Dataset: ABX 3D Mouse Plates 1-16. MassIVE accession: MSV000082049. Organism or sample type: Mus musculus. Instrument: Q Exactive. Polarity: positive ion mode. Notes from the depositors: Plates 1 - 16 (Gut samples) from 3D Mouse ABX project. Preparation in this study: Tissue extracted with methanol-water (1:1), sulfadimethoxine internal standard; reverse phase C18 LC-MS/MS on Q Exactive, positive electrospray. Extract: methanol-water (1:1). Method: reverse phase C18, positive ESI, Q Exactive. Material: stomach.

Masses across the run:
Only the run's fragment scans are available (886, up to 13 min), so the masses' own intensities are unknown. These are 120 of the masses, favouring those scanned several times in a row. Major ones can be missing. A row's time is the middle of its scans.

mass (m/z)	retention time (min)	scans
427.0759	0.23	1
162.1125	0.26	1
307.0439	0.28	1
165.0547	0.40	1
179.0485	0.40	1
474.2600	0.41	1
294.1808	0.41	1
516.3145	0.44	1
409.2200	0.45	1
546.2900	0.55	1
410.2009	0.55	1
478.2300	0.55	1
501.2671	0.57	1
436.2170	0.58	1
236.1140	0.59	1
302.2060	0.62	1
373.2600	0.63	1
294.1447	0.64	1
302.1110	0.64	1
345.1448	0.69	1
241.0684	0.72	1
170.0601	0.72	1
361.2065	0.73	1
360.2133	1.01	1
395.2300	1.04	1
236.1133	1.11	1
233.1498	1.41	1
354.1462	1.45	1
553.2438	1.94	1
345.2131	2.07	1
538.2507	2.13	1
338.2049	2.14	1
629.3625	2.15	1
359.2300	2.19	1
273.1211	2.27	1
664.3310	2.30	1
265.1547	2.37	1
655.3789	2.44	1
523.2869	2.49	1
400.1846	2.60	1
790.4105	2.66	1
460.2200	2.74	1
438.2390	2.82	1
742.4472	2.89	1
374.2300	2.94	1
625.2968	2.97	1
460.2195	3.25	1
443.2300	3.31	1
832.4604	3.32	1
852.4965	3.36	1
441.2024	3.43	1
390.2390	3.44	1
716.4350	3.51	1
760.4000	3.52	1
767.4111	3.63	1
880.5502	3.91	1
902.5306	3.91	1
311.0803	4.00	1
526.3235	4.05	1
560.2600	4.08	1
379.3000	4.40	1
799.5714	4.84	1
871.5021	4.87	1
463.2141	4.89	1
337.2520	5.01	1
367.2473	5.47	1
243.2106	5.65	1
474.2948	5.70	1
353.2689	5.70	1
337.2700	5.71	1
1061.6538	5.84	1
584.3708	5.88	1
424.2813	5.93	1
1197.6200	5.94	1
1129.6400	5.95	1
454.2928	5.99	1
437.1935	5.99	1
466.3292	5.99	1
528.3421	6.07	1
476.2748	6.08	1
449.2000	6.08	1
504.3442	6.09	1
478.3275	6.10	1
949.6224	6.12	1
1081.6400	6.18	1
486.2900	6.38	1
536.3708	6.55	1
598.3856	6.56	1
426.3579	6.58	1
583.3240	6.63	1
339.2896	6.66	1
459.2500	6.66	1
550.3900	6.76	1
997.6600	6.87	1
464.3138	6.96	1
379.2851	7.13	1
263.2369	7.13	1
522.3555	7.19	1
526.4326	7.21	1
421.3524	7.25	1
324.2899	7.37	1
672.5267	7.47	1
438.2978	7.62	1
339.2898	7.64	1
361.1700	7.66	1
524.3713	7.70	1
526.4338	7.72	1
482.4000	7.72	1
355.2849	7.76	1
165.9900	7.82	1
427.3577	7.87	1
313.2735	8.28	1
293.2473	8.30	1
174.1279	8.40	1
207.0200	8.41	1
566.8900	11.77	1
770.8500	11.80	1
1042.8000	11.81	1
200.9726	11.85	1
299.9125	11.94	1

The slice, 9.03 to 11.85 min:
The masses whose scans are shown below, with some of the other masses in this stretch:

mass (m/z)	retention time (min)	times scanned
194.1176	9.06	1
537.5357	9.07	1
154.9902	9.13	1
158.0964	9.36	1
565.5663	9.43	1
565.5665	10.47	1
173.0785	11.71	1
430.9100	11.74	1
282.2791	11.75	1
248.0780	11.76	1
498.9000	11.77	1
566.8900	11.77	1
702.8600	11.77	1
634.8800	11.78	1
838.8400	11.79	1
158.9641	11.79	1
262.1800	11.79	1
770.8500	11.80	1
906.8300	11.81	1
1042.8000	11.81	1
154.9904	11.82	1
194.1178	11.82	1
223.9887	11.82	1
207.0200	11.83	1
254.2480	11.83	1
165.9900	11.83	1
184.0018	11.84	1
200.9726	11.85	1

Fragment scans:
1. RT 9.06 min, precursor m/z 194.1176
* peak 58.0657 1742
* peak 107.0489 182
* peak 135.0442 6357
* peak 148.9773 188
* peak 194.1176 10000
Tentatively (4-carboxyphenyl)methyl-trimethylazanium, C[N+](C)(C)Cc1ccc(C(=O)O)cc1 (C11H16NO2, [M]+).
Assigned peaks: 58.0657 = C3H8N+ (C8H8O2 lost); 135.0442 = C8H7O2+ (C3H9N lost); 194.1176 = C11H16NO2+ precursor
Chance of each structure for C11H16NO2 [M]+: (4-carboxyphenyl)methyl-trimethylazanium, C[N+](C)(C)Cc1ccc(C(=O)O)cc1 58%; (3-carboxyphenyl)methyl-trimethylazanium, C[N+](C)(C)Cc1cccc(C(=O)O)c1 6%; other 36%

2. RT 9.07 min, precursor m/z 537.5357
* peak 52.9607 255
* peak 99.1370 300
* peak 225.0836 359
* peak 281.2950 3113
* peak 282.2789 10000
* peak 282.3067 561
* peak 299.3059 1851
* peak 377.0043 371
Tentatively N-[2-(hexadecanoylamino)ethyl]hexadecanamide, CCCCCCCCCCCCCCCC(=O)NCCNC(=O)CCCCCCCCCCCCCCC or a related isomer (C34H68N2O2, [M+H]+). Likely class: Fatty Acyls.
Assigned peaks: 281.2950 = C18H37N2+; 282.2789 = C18H36NO+; 299.3059 = C18H39N2O+
Chance of each structure for C34H68N2O2 [M+H]+: N-[2-(hexadecanoylamino)ethyl]hexadecanamide, CCCCCCCCCCCCCCCC(=O)NCCNC(=O)CCCCCCCCCCCCCCC 42%; 2-hexyl-N-[2-(2-hexyldecanoylamino)ethyl]decanamide, CCCCCCCCC(CCCCCC)C(=O)NCCNC(=O)C(CCCCCC)CCCCCCCC 4%; other 54%

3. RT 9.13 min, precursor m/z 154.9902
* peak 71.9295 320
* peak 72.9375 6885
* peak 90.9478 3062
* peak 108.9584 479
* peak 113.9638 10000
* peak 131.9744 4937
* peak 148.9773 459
Reads as inorganic or metal-containing ion.

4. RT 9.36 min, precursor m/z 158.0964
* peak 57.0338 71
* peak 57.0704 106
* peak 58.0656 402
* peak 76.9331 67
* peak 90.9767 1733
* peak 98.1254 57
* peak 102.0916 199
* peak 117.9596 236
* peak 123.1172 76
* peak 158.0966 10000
Fragments with one fitting formula: 58.0656 C3H8N+, 57.0704 C4H9+. No formula scored well. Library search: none.

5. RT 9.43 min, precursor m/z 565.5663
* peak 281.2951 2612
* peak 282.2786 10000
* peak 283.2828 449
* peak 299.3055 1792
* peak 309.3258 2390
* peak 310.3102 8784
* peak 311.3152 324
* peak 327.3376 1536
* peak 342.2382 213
[M+H]+ of C36H72N2O2; probably N-[2-(hexadecanoylamino)ethyl]octadecanamide, CCCCCCCCCCCCCCCCCC(=O)NCCNC(=O)CCCCCCCCCCCCCCC or a near isomer. Likely class: Fatty Acyls.
Assigned peaks: 281.2951 = C18H37N2+; 282.2786 = C18H36NO+; 299.3055 = C18H39N2O+; 309.3258 = C20H41N2+; 310.3102 = C20H40NO+; 327.3376 = C20H43N2O+

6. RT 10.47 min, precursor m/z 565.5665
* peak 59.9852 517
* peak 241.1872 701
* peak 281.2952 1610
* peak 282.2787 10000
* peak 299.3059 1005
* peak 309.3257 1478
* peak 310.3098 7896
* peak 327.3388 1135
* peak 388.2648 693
[M+H]+ of C36H72N2O2; probably N-[2-(hexadecanoylamino)ethyl]octadecanamide, CCCCCCCCCCCCCCCCCC(=O)NCCNC(=O)CCCCCCCCCCCCCCC or a near isomer. Likely class: Fatty Acyls.
Assigned peaks: 281.2952 = C18H37N2+; 282.2787 = C18H36NO+; 299.3059 = C18H39N2O+; 309.3257 = C20H41N2+; 310.3098 = C20H40NO+; 327.3388 = C20H43N2O+

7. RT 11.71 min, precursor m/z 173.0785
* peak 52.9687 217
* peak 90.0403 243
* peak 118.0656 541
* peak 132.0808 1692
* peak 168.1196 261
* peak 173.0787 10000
Reads as inorganic or metal-containing ion. A better scan would help confirm this.

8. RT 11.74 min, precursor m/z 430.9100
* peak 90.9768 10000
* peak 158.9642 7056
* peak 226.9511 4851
Reads as salt cluster ion.

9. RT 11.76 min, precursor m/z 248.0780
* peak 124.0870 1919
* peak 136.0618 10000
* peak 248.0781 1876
Ion formula probably C10H10N5O3+.
Assigned peaks: 136.0618 = C5H6N5+ (C5H4O3 lost); 248.0781 = C10H10N5O3+ precursor

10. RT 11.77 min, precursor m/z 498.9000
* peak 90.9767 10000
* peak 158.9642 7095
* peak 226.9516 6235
Reads as salt cluster ion.

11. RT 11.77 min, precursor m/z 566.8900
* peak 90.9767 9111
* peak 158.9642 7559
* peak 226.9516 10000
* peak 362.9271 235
Reads as salt cluster ion.

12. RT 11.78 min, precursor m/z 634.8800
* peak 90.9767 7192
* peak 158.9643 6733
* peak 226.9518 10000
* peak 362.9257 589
Reads as salt cluster ion.

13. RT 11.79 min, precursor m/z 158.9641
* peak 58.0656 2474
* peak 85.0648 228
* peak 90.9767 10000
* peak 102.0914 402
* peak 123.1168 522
Reads as salt cluster ion. A better scan would help confirm this.

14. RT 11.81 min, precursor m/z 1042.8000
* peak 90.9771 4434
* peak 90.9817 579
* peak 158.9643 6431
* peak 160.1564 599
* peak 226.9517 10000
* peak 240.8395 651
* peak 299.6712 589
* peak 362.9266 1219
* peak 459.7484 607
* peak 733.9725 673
Reads as salt cluster ion.

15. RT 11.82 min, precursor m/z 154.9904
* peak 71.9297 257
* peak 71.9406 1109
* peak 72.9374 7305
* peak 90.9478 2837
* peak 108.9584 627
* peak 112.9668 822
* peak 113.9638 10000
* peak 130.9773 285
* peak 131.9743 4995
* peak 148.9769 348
Reads as inorganic or metal-containing ion.

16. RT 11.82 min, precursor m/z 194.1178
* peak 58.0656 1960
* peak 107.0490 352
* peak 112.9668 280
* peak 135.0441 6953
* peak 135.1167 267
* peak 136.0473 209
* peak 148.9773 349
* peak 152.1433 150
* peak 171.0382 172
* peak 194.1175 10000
Tentatively (4-carboxyphenyl)methyl-trimethylazanium, C[N+](C)(C)Cc1ccc(C(=O)O)cc1 (C11H16NO2, [M]+).
Assigned peaks: 58.0656 = C3H8N+ (C8H8O2 lost); 107.0490 = C7H7O+ (C4H9NO lost); 135.0441 = C8H7O2+ (C3H9N lost); 194.1175 = C11H16NO2+ precursor
Chance of each structure for C11H16NO2 [M]+: (4-carboxyphenyl)methyl-trimethylazanium, C[N+](C)(C)Cc1ccc(C(=O)O)cc1 57%; (3-carboxyphenyl)methyl-trimethylazanium, C[N+](C)(C)Cc1cccc(C(=O)O)c1 6%; other 37%

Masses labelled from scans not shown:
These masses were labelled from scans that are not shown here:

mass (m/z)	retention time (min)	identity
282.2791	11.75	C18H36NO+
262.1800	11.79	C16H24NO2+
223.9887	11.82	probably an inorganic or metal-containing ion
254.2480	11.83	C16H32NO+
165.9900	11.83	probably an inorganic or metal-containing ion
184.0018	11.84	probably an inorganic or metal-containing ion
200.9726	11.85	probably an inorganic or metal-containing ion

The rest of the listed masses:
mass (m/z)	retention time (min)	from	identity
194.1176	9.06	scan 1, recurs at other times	tentatively (4-carboxyphenyl)methyl-trimethylazanium, C11H16NO2 [M]+, usually a lab contaminant (perhaps background, or a peak's tail)
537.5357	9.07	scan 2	tentatively N-[2-(hexadecanoylamino)ethyl]hexadecanamide or an isomer, C34H68N2O2 [M+H]+, usually a lab contaminant
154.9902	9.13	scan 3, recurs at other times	probably an inorganic or metal-containing ion (perhaps background, or a peak's tail)
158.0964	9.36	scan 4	unlabelled
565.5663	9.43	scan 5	likely N-[2-(hexadecanoylamino)ethyl]octadecanamide or an isomer, C36H72N2O2 [M+H]+, usually a lab contaminant
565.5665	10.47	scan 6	likely N-[2-(hexadecanoylamino)ethyl]octadecanamide or an isomer, C36H72N2O2 [M+H]+, usually a lab contaminant
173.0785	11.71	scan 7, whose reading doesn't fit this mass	unlabelled
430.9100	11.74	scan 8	probably a salt cluster ion
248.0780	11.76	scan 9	tentatively C10H10N5O3+
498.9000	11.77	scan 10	probably a salt cluster ion
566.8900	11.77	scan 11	probably a salt cluster ion
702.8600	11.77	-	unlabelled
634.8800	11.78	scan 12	probably a salt cluster ion
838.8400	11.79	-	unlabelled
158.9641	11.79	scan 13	probably a salt cluster ion
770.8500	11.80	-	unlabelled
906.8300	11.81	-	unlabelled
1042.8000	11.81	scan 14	probably a salt cluster ion
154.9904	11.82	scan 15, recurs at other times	probably an inorganic or metal-containing ion (perhaps background, or a peak's tail)
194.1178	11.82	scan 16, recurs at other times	tentatively (4-carboxyphenyl)methyl-trimethylazanium, C11H16NO2 [M]+, usually a lab contaminant (perhaps background, or a peak's tail)
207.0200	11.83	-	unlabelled